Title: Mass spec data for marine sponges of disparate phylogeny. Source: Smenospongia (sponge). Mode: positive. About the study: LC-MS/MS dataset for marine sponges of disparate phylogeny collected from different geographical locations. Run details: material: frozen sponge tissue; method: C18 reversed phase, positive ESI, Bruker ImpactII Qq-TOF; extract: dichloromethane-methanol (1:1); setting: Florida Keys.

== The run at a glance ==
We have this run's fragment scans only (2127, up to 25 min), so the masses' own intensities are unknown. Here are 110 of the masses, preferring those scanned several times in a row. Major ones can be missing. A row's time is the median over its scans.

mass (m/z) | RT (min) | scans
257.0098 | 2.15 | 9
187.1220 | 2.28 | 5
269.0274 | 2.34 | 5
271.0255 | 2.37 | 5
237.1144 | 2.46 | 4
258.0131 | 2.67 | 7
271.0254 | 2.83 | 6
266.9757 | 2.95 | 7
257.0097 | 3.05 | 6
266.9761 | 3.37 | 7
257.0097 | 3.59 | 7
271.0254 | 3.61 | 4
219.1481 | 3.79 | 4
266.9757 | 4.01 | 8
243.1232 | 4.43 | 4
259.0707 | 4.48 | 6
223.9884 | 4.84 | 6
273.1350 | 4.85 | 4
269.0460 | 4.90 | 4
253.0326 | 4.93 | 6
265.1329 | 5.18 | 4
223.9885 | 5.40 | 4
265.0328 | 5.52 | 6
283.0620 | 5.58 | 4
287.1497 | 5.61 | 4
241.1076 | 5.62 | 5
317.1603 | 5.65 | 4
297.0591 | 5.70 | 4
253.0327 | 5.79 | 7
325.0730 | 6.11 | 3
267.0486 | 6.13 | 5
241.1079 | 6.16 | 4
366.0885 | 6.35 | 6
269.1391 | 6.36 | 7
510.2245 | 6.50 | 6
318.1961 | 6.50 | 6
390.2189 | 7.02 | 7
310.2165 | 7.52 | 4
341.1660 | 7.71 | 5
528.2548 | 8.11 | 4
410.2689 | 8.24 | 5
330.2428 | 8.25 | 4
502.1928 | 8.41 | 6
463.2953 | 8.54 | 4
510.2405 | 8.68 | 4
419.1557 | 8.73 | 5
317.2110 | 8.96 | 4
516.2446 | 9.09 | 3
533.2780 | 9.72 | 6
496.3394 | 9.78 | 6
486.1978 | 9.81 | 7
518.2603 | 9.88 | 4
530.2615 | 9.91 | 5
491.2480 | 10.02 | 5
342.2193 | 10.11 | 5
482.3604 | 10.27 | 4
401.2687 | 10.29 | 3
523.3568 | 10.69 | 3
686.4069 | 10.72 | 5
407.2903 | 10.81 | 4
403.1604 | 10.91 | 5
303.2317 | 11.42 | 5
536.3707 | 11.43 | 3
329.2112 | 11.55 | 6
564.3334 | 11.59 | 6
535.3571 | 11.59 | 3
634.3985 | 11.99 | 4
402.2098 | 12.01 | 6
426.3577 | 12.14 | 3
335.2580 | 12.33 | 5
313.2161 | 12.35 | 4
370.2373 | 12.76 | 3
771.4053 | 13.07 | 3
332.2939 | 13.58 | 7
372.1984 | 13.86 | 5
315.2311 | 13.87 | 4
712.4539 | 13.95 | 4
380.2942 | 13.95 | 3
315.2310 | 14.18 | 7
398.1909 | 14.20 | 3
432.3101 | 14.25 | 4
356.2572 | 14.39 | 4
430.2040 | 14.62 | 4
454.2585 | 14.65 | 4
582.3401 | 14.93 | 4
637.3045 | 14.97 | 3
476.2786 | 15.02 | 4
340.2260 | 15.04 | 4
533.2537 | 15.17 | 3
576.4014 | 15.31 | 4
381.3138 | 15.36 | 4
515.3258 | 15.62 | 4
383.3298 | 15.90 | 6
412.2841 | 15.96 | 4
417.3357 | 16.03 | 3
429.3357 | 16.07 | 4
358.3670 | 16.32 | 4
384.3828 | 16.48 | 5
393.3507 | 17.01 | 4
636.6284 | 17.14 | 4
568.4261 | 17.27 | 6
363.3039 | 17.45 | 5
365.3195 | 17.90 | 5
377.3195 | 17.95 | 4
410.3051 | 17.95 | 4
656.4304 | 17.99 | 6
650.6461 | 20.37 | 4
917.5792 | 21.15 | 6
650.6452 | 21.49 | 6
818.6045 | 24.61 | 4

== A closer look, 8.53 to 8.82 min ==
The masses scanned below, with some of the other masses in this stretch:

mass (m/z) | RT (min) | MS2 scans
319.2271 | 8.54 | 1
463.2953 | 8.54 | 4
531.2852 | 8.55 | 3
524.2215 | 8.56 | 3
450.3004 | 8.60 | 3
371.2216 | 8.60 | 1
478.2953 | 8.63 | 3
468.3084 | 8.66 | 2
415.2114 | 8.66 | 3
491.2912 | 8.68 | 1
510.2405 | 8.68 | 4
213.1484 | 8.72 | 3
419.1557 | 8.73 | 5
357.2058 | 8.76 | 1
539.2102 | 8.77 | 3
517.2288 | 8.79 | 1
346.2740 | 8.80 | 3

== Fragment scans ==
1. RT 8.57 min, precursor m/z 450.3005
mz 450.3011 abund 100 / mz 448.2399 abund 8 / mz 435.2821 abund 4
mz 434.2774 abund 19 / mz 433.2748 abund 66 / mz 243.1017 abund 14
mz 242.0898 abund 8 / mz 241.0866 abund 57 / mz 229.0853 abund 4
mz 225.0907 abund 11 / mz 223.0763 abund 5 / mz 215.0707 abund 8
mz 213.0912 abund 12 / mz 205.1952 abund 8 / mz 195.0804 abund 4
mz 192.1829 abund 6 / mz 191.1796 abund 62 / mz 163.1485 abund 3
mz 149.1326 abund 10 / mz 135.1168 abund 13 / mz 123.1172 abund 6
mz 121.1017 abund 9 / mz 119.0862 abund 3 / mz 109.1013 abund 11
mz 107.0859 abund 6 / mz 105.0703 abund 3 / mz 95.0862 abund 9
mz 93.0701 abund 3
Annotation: Precursor loses NH3 to 433.2748. Ranked ion formulas (unconfirmed): C29H40NO3+ 0.80. If C29H40NO3+: fragments: 433.2748 C29H37O3+, 243.1017 C15H15O3+, 241.0866 C15H13O3+, 229.0853 C14H13O3+, 225.0907 C15H13O2+, 223.0763 C15H11O2+, 215.0707 C13H11O3+, 213.0912 C14H13O2+, 205.1952 C15H25+, 195.0804 C14H11O+, 163.1485 C12H19+, 149.1326 C11H17+, 135.1168 C10H15+, 123.1172 C9H15+, 121.1017 C9H13+, 119.0862 C9H11+, 109.1013 C8H13+, 107.0859 C8H11+, 105.0703 C8H9+, 95.0862 C7H11+, 93.0701 C7H9+. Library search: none.

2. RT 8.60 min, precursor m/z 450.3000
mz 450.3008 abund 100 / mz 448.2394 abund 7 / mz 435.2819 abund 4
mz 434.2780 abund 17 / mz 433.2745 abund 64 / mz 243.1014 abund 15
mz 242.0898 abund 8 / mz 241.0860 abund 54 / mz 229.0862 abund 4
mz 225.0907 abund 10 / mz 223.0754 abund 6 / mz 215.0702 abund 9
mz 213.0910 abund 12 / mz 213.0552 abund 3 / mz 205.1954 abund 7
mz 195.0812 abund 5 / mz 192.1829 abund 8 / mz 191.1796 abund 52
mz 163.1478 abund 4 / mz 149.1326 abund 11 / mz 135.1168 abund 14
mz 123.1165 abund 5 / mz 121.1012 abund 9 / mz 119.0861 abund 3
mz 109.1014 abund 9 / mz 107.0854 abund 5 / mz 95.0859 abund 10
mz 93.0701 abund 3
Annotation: Precursor loses NH3 to 433.2745. Ranked ion formulas (unconfirmed): C29H40NO3+ 0.81; C21H44N3O5S+ 0.10. If C29H40NO3+: fragment formulas: 433.2745 C29H37O3+, 243.1014 C15H15O3+, 241.0860 C15H13O3+, 229.0862 C14H13O3+, 225.0907 C15H13O2+, 223.0754 C15H11O2+, 215.0702 C13H11O3+, 213.0910 C14H13O2+, 213.0552 C13H9O3+, 205.1954 C15H25+, 195.0812 C14H11O+, 163.1478 C12H19+, 149.1326 C11H17+, 135.1168 C10H15+, 123.1165 C9H15+, 121.1012 C9H13+, 119.0861 C9H11+, 109.1014 C8H13+, 107.0854 C8H11+, 95.0859 C7H11+, 93.0701 C7H9+. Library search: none.

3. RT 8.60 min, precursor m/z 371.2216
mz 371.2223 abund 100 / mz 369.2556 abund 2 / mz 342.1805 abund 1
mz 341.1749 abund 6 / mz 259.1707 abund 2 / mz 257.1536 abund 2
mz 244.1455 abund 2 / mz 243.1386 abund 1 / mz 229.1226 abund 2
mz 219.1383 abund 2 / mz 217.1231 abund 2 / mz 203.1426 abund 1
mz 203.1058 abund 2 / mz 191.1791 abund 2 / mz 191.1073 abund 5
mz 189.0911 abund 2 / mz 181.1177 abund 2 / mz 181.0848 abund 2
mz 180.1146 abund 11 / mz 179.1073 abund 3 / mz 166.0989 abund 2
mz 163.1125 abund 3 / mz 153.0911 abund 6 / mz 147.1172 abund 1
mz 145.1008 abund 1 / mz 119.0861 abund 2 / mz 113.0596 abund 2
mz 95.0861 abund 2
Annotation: Ranked ion formulas (unconfirmed): C23H31O4+ 0.86. If C23H31O4+: peaks explained: 341.1749 C21H25O4+, 259.1707 C17H23O2+, 257.1536 C17H21O2+, 243.1386 C16H19O2+, 229.1226 C15H17O2+, 219.1383 C14H19O2+, 217.1231 C14H17O2+, 203.1426 C14H19O+, 203.1058 C13H15O2+, 191.1073 C12H15O2+, 189.0911 C12H13O2+, 181.0848 C10H13O3+, 179.1073 C11H15O2+, 163.1125 C11H15O+, 153.0911 C9H13O2+, 147.1172 C11H15+, 145.1008 C11H13+, 119.0861 C9H11+, 113.0596 C6H9O2+, 95.0861 C7H11+. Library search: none.

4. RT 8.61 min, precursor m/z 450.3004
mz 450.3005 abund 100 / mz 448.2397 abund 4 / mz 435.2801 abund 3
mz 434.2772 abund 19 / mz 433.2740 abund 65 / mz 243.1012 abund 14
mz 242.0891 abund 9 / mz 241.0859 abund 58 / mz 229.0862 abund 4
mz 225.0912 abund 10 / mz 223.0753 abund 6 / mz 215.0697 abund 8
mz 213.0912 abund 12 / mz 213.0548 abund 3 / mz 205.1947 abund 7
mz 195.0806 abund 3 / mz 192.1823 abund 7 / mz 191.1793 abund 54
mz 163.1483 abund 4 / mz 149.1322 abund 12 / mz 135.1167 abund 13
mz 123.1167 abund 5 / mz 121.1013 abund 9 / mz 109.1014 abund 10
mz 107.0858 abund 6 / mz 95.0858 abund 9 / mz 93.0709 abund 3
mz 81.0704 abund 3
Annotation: Precursor loses NH3 to 433.2740. Ranked ion formulas (unconfirmed): C29H40NO3+ 0.75. If C29H40NO3+: assigned product ions: 433.2740 C29H37O3+, 243.1012 C15H15O3+, 241.0859 C15H13O3+, 229.0862 C14H13O3+, 225.0912 C15H13O2+, 223.0753 C15H11O2+, 215.0697 C13H11O3+, 213.0912 C14H13O2+, 213.0548 C13H9O3+, 205.1947 C15H25+, 195.0806 C14H11O+, 163.1483 C12H19+, 149.1322 C11H17+, 135.1167 C10H15+, 123.1167 C9H15+, 121.1013 C9H13+, 109.1014 C8H13+, 107.0858 C8H11+, 95.0858 C7H11+, 93.0709 C7H9+, 81.0704 C6H9+. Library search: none.

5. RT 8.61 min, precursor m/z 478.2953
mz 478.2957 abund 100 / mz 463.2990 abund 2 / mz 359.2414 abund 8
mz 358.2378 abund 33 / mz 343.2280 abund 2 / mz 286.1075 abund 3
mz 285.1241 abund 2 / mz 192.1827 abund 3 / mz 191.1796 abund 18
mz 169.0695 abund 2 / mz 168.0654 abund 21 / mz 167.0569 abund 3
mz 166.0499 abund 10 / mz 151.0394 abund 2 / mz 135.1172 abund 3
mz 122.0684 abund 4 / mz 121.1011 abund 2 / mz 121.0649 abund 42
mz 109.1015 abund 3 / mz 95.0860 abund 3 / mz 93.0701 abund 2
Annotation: C30H40NO4+; most likely C30H39NO4 as [M+H]+. No structure assigned. Confidence 0.99. Likely class: Prenol lipids.
Assigned peaks: 478.2957 C30H40NO4+ precursor; 358.2378 C22H32NO3+; 343.2280 C22H31O3+; 286.1075 C16H16NO4+; 168.0654 C8H10NO3+; 166.0499 C8H8NO3+; 151.0394 C8H7O3+; 135.1172 C10H15+; 121.1011 C9H13+; 121.0649 C8H9O+; 109.1015 C8H13+; 95.0860 C7H11+; 93.0701 C7H9+

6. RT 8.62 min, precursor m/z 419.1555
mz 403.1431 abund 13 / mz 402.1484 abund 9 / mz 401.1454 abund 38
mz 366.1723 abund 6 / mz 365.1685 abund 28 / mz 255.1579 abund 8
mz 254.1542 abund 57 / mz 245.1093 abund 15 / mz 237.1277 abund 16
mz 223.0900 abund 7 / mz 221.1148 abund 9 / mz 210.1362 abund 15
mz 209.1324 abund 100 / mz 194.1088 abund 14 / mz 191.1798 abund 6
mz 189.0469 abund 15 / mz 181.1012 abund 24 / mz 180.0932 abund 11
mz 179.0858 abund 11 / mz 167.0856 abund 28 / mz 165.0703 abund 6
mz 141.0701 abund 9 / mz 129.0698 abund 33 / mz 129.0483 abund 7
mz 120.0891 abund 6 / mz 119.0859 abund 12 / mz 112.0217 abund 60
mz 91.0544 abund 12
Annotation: C22H28ClN2O2S+; most likely C22H27ClN2O2S as [M+H]+. No structure assigned. Confidence 0.94.
Assigned peaks: 401.1454 C22H26ClN2OS+ (H2O lost); 365.1685 C22H25N2OS+; 254.1542 C17H20NO+; 237.1277 C17H17O+; 141.0701 C11H9+; 129.0698 C10H9+; 129.0483 C5H9N2S+; 119.0859 C9H11+; 112.0217 C5H6NS+; 91.0544 C7H7+

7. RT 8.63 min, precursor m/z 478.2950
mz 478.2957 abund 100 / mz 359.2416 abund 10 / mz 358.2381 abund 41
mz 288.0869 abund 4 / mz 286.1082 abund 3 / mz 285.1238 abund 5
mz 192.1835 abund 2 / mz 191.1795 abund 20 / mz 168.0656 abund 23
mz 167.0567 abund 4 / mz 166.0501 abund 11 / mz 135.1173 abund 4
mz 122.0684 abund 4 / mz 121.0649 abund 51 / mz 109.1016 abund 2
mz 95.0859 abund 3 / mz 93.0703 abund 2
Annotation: C30H40NO4+; most likely C30H39NO4 as [M+H]+. No structure assigned. Confidence 0.99. Likely class: Prenol lipids.
Assigned peaks: 478.2957 C30H40NO4+ precursor; 358.2381 C22H32NO3+; 286.1082 C16H16NO4+; 168.0656 C8H10NO3+; 166.0501 C8H8NO3+; 135.1173 C10H15+; 121.0649 C8H9O+; 109.1016 C8H13+; 95.0859 C7H11+; 93.0703 C7H9+

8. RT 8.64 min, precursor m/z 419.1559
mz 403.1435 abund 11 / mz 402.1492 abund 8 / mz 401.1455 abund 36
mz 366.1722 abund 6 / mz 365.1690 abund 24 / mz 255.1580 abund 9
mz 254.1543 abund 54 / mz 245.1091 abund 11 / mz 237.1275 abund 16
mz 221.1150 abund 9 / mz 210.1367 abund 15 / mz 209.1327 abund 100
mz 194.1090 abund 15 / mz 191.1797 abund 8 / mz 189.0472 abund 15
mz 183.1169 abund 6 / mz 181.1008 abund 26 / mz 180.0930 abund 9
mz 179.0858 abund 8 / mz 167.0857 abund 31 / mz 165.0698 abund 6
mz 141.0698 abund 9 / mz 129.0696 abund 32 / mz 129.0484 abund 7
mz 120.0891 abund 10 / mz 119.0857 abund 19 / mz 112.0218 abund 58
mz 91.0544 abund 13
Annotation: C22H28ClN2O2S+; most likely C22H27ClN2O2S as [M+H]+. No structure assigned. Confidence 0.94.
Assigned peaks: 401.1455 C22H26ClN2OS+ (H2O lost); 365.1690 C22H25N2OS+; 254.1543 C17H20NO+; 237.1275 C17H17O+; 183.1169 C14H15+; 141.0698 C11H9+; 129.0696 C10H9+; 129.0484 C5H9N2S+; 119.0857 C9H11+; 112.0218 C5H6NS+; 91.0544 C7H7+

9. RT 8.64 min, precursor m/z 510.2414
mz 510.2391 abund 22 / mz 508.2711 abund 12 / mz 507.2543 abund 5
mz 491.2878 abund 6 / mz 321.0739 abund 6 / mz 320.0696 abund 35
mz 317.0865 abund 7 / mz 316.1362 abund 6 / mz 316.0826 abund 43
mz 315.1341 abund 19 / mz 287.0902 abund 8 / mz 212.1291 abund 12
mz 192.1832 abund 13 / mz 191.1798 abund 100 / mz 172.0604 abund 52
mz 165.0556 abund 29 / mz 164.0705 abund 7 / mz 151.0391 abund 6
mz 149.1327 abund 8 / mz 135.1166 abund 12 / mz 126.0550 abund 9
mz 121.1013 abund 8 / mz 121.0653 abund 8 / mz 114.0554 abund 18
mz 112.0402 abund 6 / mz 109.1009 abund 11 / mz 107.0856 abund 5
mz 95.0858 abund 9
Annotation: Fragments with one fitting formula: 149.1327 C11H17+, 135.1166 C10H15+, 121.1013 C9H13+, 121.0653 C8H9O+, 114.0554 C5H8NO2+, 112.0402 C5H6NO2+, 109.1009 C8H13+, 107.0856 C8H11+, 95.0858 C7H11+. Formula: undetermined. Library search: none.

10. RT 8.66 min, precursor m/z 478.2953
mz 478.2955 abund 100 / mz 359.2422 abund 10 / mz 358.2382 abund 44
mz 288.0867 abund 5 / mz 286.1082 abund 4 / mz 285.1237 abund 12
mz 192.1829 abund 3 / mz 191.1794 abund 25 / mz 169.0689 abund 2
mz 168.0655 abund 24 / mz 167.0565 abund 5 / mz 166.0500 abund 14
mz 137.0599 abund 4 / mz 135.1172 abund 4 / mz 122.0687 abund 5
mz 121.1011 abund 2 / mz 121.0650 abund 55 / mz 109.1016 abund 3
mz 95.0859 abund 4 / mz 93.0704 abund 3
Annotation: C30H40NO4+; most likely C30H39NO4 as [M+H]+. No structure assigned. Confidence 0.99. Likely class: Prenol lipids.
Assigned peaks: 478.2955 C30H40NO4+ precursor; 358.2382 C22H32NO3+; 286.1082 C16H16NO4+; 168.0655 C8H10NO3+; 166.0500 C8H8NO3+; 137.0599 C8H9O2+; 135.1172 C10H15+; 121.1011 C9H13+; 121.0650 C8H9O+; 109.1016 C8H13+; 95.0859 C7H11+; 93.0704 C7H9+

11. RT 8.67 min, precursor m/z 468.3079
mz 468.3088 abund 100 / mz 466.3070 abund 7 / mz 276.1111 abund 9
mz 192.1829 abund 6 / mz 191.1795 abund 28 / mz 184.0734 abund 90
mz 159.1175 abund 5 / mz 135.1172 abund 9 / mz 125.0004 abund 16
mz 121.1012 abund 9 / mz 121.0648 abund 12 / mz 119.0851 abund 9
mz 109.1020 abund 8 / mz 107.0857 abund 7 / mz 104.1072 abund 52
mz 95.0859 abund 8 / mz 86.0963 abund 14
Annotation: LPC 14:0, C22H46NO7P, [M+H]+; lysophosphatidylcholine by its class-specific fragments. The spectrum gives chain length, not branching or attachment site.
Assigned peaks: 184.0734 C5H15NO4P+; 159.1175 C12H15+; 135.1172 C10H15+; 125.0004 C2H6O4P+; 121.1012 C9H13+; 121.0648 C8H9O+; 119.0851 C9H11+; 109.1020 C8H13+; 107.0857 C8H11+; 104.1072 C5H14NO+; 95.0859 C7H11+; 86.0963 C5H12N+

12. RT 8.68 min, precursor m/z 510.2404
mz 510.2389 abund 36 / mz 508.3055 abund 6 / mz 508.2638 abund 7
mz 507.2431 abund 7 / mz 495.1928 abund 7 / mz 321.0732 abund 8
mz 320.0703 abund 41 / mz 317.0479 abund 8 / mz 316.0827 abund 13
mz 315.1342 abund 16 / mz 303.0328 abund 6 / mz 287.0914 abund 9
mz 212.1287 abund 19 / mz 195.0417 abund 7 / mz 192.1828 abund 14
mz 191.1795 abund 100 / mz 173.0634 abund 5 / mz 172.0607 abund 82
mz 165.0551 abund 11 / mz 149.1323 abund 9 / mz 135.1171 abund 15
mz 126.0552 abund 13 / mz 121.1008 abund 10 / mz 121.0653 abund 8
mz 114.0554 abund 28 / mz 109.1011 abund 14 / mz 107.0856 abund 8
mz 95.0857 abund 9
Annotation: Fragments with one fitting formula: 149.1323 C11H17+, 135.1171 C10H15+, 121.1008 C9H13+, 121.0653 C8H9O+, 114.0554 C5H8NO2+, 109.1011 C8H13+, 107.0856 C8H11+, 95.0857 C7H11+. Formula: undetermined. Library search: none.

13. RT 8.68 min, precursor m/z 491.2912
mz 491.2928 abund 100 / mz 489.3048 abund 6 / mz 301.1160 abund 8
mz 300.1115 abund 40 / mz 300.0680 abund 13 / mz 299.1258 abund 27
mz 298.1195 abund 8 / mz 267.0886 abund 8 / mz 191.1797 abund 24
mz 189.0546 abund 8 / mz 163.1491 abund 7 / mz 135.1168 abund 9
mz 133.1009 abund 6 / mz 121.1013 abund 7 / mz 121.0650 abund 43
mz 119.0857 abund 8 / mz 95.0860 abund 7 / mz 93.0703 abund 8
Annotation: Fragments with one fitting formula: 163.1491 C12H19+, 135.1168 C10H15+, 133.1009 C10H13+, 121.1013 C9H13+, 119.0857 C9H11+, 95.0860 C7H11+, 93.0703 C7H9+. Ranked ion formulas (unconfirmed): C30H39N2O4+ 0.11. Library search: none.

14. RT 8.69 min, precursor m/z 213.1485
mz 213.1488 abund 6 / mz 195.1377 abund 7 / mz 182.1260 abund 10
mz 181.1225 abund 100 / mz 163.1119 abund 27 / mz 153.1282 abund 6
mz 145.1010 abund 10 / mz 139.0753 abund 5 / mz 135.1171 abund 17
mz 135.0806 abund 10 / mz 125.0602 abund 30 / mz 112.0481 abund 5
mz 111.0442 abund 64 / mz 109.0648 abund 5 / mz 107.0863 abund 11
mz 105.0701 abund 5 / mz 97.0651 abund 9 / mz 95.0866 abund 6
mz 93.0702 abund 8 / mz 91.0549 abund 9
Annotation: Composition C12H21O3+; not identified further. Confidence 1.00.
Assigned peaks: 213.1488 C12H21O3+ precursor; 195.1377 C12H19O2+ (H2O lost); 181.1225 C11H17O2+ (CH4O lost); 163.1119 C11H15O+; 153.1282 C10H17O+ (C2H4O2 lost); 145.1010 C11H13+; 139.0753 C8H11O2+ (C4H10O lost); 135.1171 C10H15+ (C2H6O3 lost); 135.0806 C9H11O+; 125.0602 C7H9O2+ (C5H12O lost); 111.0442 C6H7O2+; 109.0648 C7H9O+; 107.0863 C8H11+; 105.0701 C8H9+; 97.0651 C6H9O+; 95.0866 C7H11+; 93.0702 C7H9+; 91.0549 C7H7+

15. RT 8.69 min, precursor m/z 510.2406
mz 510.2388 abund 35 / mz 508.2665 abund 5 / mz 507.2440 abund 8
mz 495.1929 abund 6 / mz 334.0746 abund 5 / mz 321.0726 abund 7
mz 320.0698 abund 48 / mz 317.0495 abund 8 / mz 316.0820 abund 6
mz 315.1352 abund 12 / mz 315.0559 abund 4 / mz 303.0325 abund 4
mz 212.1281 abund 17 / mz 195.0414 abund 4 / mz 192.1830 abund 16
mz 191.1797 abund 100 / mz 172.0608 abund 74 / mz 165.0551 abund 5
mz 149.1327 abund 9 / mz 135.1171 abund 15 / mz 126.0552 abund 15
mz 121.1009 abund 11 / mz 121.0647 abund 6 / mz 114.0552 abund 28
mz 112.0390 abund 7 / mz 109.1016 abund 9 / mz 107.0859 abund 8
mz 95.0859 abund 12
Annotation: Fragments with one fitting formula: 149.1327 C11H17+, 135.1171 C10H15+, 121.1009 C9H13+, 114.0552 C5H8NO2+, 112.0390 C5H6NO2+, 109.1016 C8H13+, 107.0859 C8H11+, 95.0859 C7H11+. Formula: undetermined. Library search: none.

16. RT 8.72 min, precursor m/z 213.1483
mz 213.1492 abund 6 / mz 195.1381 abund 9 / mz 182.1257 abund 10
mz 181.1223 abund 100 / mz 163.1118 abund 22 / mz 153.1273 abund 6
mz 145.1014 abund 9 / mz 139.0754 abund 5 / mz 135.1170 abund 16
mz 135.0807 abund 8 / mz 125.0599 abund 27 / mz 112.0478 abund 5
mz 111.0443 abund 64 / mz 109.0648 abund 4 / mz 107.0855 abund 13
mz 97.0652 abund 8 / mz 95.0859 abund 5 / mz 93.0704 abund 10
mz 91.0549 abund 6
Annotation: Composition C12H21O3+; not identified further. Confidence 1.00.
Assigned peaks: 213.1492 C12H21O3+ precursor; 195.1381 C12H19O2+ (H2O lost); 181.1223 C11H17O2+ (CH4O lost); 163.1118 C11H15O+; 153.1273 C10H17O+ (C2H4O2 lost); 145.1014 C11H13+; 139.0754 C8H11O2+ (C4H10O lost); 135.1170 C10H15+ (C2H6O3 lost); 135.0807 C9H11O+; 125.0599 C7H9O2+ (C5H12O lost); 111.0443 C6H7O2+; 109.0648 C7H9O+; 107.0855 C8H11+; 97.0652 C6H9O+; 95.0859 C7H11+; 93.0704 C7H9+; 91.0549 C7H7+

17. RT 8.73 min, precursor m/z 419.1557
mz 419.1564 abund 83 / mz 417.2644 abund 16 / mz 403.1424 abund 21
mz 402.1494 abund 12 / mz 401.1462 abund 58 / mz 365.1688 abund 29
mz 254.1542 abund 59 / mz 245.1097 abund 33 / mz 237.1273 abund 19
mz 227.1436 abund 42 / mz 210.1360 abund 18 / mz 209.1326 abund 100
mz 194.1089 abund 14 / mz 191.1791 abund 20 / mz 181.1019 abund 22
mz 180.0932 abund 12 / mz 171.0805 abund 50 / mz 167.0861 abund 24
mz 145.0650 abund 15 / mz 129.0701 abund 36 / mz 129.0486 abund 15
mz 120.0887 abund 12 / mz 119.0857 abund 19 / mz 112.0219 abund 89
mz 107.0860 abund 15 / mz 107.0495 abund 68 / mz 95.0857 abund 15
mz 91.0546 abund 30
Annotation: C22H28ClN2O2S+; most likely C22H27ClN2O2S as [M+H]+. No structure assigned. This scan alone may not settle the call. Confidence 0.81.
Assigned peaks: 419.1564 C22H28ClN2O2S+ precursor; 401.1462 C22H26ClN2OS+ (H2O lost); 365.1688 C22H25N2OS+; 254.1542 C17H20NO+; 237.1273 C17H17O+; 227.1436 C16H19O+; 181.1019 C14H13+; 171.0805 C12H11O+; 167.0861 C13H11+; 145.0650 C10H9O+; 129.0701 C10H9+; 129.0486 C5H9N2S+; 119.0857 C9H11+; 112.0219 C5H6NS+; 107.0860 C8H11+; 107.0495 C7H7O+; 95.0857 C7H11+; 91.0546 C7H7+

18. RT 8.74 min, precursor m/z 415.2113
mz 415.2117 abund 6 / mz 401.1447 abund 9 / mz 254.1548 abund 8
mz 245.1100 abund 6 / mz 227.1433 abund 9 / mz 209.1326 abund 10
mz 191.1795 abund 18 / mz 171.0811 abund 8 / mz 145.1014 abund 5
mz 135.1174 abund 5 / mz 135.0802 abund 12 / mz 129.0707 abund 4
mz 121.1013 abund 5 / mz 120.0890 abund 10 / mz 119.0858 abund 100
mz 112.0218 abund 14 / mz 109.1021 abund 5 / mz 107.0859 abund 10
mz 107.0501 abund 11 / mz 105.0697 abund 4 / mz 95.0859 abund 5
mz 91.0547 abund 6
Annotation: C24H31O6+; most likely C24H30O6 as [M+H]+. No structure assigned. Confidence 0.72.
Assigned peaks: 415.2117 C24H31O6+ precursor; 227.1433 C16H19O+; 209.1326 C16H17+; 171.0811 C12H11O+; 145.1014 C11H13+; 135.1174 C10H15+; 135.0802 C9H11O+; 129.0707 C10H9+; 121.1013 C9H13+; 119.0858 C9H11+; 109.1021 C8H13+; 107.0859 C8H11+; 107.0501 C7H7O+; 105.0697 C8H9+; 95.0859 C7H11+; 91.0547 C7H7+

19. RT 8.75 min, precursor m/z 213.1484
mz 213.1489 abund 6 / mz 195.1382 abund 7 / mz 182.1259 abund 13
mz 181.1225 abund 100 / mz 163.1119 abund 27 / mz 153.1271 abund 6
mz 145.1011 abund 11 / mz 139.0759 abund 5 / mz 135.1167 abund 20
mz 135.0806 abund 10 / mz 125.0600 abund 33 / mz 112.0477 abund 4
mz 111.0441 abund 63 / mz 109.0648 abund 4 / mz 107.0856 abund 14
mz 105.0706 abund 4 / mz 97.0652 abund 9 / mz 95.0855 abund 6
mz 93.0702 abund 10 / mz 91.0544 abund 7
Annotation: Composition C12H21O3+; not identified further. Confidence 1.00.
Assigned peaks: 213.1489 C12H21O3+ precursor; 195.1382 C12H19O2+ (H2O lost); 181.1225 C11H17O2+ (CH4O lost); 163.1119 C11H15O+; 153.1271 C10H17O+ (C2H4O2 lost); 145.1011 C11H13+; 139.0759 C8H11O2+ (C4H10O lost); 135.1167 C10H15+ (C2H6O3 lost); 135.0806 C9H11O+; 125.0600 C7H9O2+ (C5H12O lost); 111.0441 C6H7O2+; 109.0648 C7H9O+; 107.0856 C8H11+; 105.0706 C8H9+; 97.0652 C6H9O+; 95.0855 C7H11+; 93.0702 C7H9+; 91.0544 C7H7+

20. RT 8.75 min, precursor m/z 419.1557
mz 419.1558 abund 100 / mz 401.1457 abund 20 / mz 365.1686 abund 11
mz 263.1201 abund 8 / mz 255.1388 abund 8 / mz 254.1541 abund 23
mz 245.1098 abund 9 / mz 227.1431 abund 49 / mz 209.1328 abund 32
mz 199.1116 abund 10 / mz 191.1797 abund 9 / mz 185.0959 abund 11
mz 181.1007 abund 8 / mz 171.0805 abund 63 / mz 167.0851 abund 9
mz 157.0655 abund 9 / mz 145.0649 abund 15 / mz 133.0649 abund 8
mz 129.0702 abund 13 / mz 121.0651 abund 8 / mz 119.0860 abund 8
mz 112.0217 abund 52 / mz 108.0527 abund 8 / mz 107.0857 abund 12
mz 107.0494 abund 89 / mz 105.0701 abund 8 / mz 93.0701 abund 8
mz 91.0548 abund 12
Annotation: C22H28ClN2O2S+; most likely C22H27ClN2O2S as [M+H]+. No structure assigned. This scan alone may not settle the call. Confidence 0.83.
Assigned peaks: 419.1558 C22H28ClN2O2S+ precursor; 401.1457 C22H26ClN2OS+ (H2O lost); 365.1686 C22H25N2OS+; 255.1388 C17H19O2+; 254.1541 C17H20NO+; 227.1431 C16H19O+; 199.1116 C14H15O+; 185.0959 C13H13O+; 171.0805 C12H11O+; 157.0655 C11H9O+; 145.0649 C10H9O+; 133.0649 C9H9O+; 129.0702 C10H9+; 121.0651 C8H9O+; 119.0860 C9H11+; 112.0217 C5H6NS+; 107.0857 C8H11+; 107.0494 C7H7O+; 105.0701 C8H9+; 93.0701 C7H9+; 91.0548 C7H7+

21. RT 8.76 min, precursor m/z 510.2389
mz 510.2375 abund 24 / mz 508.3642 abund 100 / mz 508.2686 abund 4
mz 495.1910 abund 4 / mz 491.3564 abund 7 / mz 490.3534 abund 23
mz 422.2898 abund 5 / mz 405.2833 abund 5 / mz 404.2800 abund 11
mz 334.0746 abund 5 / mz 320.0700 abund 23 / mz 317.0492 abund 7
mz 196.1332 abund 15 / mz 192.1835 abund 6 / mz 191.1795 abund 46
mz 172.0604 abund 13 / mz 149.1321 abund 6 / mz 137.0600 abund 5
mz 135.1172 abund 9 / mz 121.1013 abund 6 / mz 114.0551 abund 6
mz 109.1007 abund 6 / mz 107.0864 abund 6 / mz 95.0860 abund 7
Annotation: Fragments with one fitting formula: 149.1321 C11H17+, 135.1172 C10H15+, 121.1013 C9H13+, 114.0551 C5H8NO2+, 109.1007 C8H13+, 107.0864 C8H11+, 95.0860 C7H11+. Formula: undetermined. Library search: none.

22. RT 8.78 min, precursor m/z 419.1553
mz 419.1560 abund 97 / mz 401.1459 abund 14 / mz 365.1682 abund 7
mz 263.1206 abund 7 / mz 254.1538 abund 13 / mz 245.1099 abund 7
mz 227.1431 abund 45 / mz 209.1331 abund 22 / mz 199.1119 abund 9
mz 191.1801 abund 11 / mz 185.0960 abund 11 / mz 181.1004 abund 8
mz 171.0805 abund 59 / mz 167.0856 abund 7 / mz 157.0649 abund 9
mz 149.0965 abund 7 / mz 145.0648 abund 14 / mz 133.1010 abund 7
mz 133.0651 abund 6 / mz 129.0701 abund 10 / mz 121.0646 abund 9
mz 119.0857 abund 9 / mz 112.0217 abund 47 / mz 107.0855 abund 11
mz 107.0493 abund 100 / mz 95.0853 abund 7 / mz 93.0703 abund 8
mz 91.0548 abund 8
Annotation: C22H28ClN2O2S+; most likely C22H27ClN2O2S as [M+H]+. No structure assigned. This scan alone may not settle the call. Confidence 0.85.
Assigned peaks: 419.1560 C22H28ClN2O2S+ precursor; 401.1459 C22H26ClN2OS+ (H2O lost); 365.1682 C22H25N2OS+; 254.1538 C17H20NO+; 227.1431 C16H19O+; 199.1119 C14H15O+; 185.0960 C13H13O+; 171.0805 C12H11O+; 157.0649 C11H9O+; 149.0965 C10H13O+; 145.0648 C10H9O+; 133.1010 C10H13+; 133.0651 C9H9O+; 129.0701 C10H9+; 121.0646 C8H9O+; 119.0857 C9H11+; 112.0217 C5H6NS+; 107.0855 C8H11+; 107.0493 C7H7O+; 95.0853 C7H11+; 93.0703 C7H9+; 91.0548 C7H7+

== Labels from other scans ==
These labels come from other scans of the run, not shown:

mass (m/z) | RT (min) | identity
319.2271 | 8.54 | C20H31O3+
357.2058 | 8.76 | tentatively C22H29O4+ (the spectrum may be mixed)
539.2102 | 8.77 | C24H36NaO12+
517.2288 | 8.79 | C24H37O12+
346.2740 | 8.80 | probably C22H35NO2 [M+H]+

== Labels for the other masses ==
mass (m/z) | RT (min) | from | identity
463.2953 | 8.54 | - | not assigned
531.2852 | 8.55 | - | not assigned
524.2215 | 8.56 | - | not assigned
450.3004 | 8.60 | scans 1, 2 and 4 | not assigned
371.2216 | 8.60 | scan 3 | not assigned
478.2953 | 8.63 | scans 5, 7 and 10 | probably C30H39NO4 [M+H]+
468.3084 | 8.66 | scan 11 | LPC 14:0, C22H46NO7P [M+H]+
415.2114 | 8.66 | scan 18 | probably C24H30O6 [M+H]+
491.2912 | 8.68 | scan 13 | not assigned
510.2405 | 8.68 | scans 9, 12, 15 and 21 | not assigned
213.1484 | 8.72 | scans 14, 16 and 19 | C12H21O3+
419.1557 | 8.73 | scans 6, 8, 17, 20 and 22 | probably C22H27ClN2O2S [M+H]+